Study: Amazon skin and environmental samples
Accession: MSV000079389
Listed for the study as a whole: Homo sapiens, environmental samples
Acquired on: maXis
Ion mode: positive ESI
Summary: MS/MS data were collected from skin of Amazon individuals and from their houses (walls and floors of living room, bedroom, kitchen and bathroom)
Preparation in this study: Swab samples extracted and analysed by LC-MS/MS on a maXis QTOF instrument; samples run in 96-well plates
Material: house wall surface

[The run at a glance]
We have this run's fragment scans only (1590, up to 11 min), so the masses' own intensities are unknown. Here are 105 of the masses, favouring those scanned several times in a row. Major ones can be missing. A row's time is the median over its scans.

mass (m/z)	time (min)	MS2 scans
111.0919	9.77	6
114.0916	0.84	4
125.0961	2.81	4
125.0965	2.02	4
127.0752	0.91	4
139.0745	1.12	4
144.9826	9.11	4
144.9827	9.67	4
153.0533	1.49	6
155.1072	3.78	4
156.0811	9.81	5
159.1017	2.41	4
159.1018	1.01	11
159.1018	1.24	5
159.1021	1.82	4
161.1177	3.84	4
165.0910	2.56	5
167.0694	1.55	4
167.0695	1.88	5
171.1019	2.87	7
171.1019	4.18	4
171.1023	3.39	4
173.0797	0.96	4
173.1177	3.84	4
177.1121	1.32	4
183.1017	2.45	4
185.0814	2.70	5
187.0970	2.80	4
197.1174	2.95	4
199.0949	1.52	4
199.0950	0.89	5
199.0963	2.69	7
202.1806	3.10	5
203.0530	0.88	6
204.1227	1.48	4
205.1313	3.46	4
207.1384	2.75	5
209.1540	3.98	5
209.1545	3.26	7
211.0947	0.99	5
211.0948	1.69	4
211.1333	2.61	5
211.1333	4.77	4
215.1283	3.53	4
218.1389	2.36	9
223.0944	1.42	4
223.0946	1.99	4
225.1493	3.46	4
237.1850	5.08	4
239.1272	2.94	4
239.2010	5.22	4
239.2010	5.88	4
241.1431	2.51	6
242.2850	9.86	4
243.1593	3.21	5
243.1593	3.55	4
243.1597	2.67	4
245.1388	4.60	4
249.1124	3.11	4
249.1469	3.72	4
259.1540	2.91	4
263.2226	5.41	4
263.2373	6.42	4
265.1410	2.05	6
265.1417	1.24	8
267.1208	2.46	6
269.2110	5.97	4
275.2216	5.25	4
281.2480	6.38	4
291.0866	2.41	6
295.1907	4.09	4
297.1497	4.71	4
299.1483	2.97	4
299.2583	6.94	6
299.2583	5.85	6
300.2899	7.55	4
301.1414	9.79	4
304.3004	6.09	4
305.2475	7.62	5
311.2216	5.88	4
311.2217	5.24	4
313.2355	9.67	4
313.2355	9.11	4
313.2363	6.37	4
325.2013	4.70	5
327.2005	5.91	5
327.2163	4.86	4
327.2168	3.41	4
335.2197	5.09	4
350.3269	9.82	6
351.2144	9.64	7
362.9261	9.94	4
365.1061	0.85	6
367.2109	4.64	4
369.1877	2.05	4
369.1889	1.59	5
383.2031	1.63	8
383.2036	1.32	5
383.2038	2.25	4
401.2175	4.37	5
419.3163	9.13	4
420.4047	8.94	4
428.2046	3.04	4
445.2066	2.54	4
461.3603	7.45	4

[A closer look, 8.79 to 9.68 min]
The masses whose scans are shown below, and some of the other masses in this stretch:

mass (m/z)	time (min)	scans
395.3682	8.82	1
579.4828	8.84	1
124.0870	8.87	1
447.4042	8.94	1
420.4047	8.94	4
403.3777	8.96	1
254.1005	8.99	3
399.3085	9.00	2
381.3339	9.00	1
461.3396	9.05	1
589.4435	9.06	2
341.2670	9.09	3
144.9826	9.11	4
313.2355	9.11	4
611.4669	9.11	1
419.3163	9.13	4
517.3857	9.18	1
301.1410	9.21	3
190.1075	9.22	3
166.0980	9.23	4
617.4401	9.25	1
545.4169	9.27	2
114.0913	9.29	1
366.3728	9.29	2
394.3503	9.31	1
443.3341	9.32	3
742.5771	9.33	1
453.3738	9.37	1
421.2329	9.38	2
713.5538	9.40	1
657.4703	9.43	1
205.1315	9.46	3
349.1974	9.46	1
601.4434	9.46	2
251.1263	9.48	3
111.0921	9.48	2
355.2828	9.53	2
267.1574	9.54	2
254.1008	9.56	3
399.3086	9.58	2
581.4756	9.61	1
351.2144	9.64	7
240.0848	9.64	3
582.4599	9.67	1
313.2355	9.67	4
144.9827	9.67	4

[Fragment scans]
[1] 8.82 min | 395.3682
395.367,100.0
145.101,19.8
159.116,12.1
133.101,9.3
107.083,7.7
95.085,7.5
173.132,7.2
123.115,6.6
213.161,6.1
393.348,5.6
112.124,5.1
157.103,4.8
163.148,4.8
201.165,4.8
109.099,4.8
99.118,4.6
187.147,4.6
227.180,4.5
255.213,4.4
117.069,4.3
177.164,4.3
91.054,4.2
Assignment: Ion formula C29H47+; adduct and structure open. Likely class: Steroids and steroid derivatives.
Ranked candidates: 0.08 Ikshusterol, CCC(CCC(C)C1CCC2C3C(O)C=C4CC(O)CCC4(C)C3CCC12C)C(C)C as [M+H-2H2O]+; 0.04 CC=C(CCC(C)C1CCC2C3CC=C4C=CCCC4(C)C3CCC12C)C(C)C as [M+H]+; 0.88 none of these
Peak formulas, by exact mass: 395.367 = precursor; 227.180 = C17H23+ (C12H24 lost); 201.165 = C15H21+ (C14H26 lost); 187.147 = C14H19+; 177.164 = C13H21+; 173.132 = C13H17+; 163.148 = C12H19+; 159.116 = C12H15+; 145.101 = C11H13+; 133.101 = C10H13+; 99.118 = C7H15+; 95.085 = C7H11+; 91.054 = C7H7+

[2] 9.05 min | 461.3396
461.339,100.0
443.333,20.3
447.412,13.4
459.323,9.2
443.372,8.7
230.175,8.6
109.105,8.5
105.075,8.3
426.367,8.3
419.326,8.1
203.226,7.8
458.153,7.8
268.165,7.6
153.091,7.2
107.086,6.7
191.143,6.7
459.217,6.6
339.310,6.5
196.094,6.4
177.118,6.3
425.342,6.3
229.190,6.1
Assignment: Precursor loses C2H2O to 419.326. By mass alone: 107.086 C8H11+. Formula: undetermined. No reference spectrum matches.

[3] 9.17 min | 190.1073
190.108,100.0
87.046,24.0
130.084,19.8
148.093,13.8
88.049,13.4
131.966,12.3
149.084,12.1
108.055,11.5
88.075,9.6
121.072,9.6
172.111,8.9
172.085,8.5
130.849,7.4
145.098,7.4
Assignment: Best ion formula, uncertain: C8H16NO4+.

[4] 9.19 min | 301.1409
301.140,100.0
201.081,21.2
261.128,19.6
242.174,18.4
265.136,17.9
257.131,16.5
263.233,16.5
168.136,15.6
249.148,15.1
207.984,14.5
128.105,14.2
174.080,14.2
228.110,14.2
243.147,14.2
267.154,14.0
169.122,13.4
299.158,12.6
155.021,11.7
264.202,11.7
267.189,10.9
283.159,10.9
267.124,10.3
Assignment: Best ion formula, uncertain: C16H22NaO4+. This scan alone may not settle the call. Some main peaks are unassigned, so the spectrum may be mixed.

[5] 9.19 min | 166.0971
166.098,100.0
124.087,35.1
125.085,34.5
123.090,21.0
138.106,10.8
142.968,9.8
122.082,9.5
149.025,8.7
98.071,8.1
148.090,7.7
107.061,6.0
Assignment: Ion formula C8H12N3O+; adduct and structure open. This scan alone may not settle the call.

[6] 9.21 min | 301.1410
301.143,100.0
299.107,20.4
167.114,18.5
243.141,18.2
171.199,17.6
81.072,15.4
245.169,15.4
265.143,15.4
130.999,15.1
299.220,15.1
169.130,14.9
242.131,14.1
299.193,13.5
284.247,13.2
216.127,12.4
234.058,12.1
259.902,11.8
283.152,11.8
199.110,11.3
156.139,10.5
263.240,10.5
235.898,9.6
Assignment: Best ion formula, uncertain: C16H22NaO4+. This scan alone may not settle the call. Some main peaks are unassigned, so the spectrum may be mixed.

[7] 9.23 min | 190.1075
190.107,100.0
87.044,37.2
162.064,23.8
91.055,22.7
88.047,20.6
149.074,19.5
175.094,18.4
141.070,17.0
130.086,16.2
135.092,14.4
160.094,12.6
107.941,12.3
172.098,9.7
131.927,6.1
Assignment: Ion formula C8H16NO4+; adduct and structure open.

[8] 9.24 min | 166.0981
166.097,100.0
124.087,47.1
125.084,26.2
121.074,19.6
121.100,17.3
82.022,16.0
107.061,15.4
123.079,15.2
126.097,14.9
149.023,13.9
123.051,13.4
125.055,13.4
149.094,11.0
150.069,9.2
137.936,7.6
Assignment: Ion formula C8H12N3O+; adduct and structure open. This scan alone may not settle the call.

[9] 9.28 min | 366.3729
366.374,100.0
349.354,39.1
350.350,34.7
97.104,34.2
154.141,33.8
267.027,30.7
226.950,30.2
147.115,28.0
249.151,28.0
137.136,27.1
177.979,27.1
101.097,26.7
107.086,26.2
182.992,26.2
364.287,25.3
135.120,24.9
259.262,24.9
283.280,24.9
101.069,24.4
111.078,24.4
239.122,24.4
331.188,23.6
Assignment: Best ion formula, uncertain: C24H48NO+. This scan alone may not settle the call. Some main peaks are unassigned, so the spectrum may be mixed.

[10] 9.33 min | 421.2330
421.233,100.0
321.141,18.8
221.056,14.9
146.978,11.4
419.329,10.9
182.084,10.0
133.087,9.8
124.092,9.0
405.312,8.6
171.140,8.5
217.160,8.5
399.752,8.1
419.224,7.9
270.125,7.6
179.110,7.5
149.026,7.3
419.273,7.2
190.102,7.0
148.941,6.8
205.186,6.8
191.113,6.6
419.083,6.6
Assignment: Best ion formula, uncertain: C18H39NaO7P+. This scan alone may not settle the call.

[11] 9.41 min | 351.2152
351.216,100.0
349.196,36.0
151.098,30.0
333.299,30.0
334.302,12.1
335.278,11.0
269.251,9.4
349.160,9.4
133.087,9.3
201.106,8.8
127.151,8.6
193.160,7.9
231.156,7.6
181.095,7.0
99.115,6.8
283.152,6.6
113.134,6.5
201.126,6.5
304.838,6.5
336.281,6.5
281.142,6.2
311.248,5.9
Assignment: Best ion formula, uncertain: C20H31O5+. The call may need more than this one scan.

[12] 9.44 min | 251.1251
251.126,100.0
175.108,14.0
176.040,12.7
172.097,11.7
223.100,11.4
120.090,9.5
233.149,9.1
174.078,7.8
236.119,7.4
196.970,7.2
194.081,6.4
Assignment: Best ion formula, uncertain: C12H20NaO4+. This scan alone may not settle the call.

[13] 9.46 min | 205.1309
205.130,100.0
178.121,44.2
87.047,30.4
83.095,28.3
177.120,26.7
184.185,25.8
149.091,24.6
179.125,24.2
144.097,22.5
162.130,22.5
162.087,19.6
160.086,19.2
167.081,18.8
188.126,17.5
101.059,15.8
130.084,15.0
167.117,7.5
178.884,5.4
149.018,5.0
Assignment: By mass alone: 160.086 C9H10N3+. Formula: undetermined. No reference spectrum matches.

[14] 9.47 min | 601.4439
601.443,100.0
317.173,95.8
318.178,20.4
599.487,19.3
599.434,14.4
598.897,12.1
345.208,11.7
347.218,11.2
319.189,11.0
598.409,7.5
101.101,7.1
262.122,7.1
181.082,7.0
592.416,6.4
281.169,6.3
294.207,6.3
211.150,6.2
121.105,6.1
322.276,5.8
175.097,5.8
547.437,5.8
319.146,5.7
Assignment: Formula: undetermined. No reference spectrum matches.

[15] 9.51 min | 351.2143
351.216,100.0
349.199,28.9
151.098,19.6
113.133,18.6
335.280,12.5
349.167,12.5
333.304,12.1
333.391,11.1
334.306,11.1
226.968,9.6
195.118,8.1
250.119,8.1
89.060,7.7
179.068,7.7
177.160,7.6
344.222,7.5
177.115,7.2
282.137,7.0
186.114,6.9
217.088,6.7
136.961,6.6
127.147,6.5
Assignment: Best ion formula, uncertain: C18H32NaO5+. The call may need more than this one scan.

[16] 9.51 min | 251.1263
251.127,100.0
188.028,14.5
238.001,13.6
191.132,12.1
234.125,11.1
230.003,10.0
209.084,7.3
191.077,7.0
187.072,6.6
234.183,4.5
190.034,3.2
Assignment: Best ion formula, uncertain: C12H20NaO4+. This scan alone may not settle the call.

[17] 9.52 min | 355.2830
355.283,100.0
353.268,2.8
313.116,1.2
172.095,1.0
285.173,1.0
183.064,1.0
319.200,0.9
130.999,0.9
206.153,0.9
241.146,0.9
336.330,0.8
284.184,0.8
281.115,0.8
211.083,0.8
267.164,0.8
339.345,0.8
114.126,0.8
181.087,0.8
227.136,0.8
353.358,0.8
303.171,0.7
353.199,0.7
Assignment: Best ion formula, uncertain: C19H40NaO4+. Another ion of the same compound would help confirm this.

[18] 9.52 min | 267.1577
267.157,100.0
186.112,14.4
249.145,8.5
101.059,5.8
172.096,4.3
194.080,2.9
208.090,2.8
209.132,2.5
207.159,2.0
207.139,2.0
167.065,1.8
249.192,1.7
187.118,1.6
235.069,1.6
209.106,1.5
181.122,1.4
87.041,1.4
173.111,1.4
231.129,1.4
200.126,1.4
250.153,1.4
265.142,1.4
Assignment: Formula: undetermined. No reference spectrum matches.

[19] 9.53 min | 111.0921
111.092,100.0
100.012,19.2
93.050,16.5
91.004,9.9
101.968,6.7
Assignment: Best ion formula, uncertain: C6H11N2+.

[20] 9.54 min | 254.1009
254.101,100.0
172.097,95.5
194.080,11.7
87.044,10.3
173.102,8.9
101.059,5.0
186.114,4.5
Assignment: Tentatively 2-[acetyl(2-acetyloxyethyl)amino]ethyl acetate, CC(=O)OCCN(CCOC(C)=O)C(C)=O (C10H17NO5, [M+Na]+).
Ranked candidates for C10H17NO5 [M+Na]+: 0.62 2-[acetyl(2-acetyloxyethyl)amino]ethyl acetate, CC(=O)OCCN(CCOC(C)=O)C(C)=O; 0.38 none of these
Peak formulas, by exact mass: 254.101 = precursor; 194.080 = C10H12NO3+; 172.097 = C8H14NO3+ (C2H3NaO2 lost); 101.059 = C5H9O2+ (C5H8NNaO3 lost); 87.044 = C4H7O2+ (C6H10NNaO3 lost)

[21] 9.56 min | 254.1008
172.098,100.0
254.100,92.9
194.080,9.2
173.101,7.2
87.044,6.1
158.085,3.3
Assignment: Tentatively 2-[acetyl(2-acetyloxyethyl)amino]ethyl acetate, CC(=O)OCCN(CCOC(C)=O)C(C)=O (C10H17NO5, [M+Na]+). This scan alone may not settle the call.
Ranked candidates for C10H17NO5 [M+Na]+: 0.55 2-[acetyl(2-acetyloxyethyl)amino]ethyl acetate, CC(=O)OCCN(CCOC(C)=O)C(C)=O; 0.45 none of these
Peak formulas, by exact mass: 254.100 = precursor; 194.080 = C8H13NNaO3+ (C2H4O2 lost); 172.098 = C8H14NO3+ (C2H3NaO2 lost); 87.044 = C4H7O2+ (C6H10NNaO3 lost)

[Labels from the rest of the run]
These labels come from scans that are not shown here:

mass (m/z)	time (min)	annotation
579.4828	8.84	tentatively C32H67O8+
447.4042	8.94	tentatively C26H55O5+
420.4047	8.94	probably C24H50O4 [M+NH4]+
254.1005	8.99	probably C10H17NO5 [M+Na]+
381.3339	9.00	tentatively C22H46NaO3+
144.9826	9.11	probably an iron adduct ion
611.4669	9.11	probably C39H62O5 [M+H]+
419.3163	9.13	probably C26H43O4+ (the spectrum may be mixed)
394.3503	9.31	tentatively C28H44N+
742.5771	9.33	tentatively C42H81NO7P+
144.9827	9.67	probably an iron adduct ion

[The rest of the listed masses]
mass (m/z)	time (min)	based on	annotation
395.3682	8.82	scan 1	C29H47+
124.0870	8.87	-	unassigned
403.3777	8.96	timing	probably [M+H]+ of the molecule that gives 420.4047 (C24H50O4)
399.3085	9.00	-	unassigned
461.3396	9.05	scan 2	unassigned
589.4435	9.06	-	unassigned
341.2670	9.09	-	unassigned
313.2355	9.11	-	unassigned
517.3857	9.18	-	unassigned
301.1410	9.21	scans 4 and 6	tentatively C16H22NaO4+ (the spectrum may be mixed)
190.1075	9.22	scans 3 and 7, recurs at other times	tentatively C8H16NO4+ (perhaps background, or a peak's tail)
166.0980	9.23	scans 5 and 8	probably C8H12N3O+
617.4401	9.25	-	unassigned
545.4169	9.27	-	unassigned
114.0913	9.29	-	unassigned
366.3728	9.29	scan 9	tentatively C24H48NO+ (the spectrum may be mixed)
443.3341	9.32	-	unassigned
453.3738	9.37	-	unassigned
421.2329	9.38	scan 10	tentatively C18H39NaO7P+
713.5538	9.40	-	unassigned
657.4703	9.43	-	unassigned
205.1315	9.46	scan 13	unassigned
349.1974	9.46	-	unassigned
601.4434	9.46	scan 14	unassigned
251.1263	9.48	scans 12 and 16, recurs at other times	tentatively C12H20NaO4+ (perhaps background, or a peak's tail)
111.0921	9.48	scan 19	tentatively C6H11N2+
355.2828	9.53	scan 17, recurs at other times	tentatively C19H40NaO4+ (perhaps background, or a peak's tail)
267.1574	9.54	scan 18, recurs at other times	unassigned (perhaps background, or a peak's tail)
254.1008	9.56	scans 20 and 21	tentatively 2-[acetyl(2-acetyloxyethyl)amino]ethyl acetate, C10H17NO5 [M+Na]+, usually a lab contaminant
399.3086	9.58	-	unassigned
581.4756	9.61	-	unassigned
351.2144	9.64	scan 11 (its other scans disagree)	tentatively C20H31O5+
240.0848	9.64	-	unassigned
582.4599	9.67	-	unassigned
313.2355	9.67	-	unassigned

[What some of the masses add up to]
- At 8.94 min, 2 masses probably come from one molecule, C24H50O4: 420.4047 [M+NH4]+ and 403.3777 [M+H]+.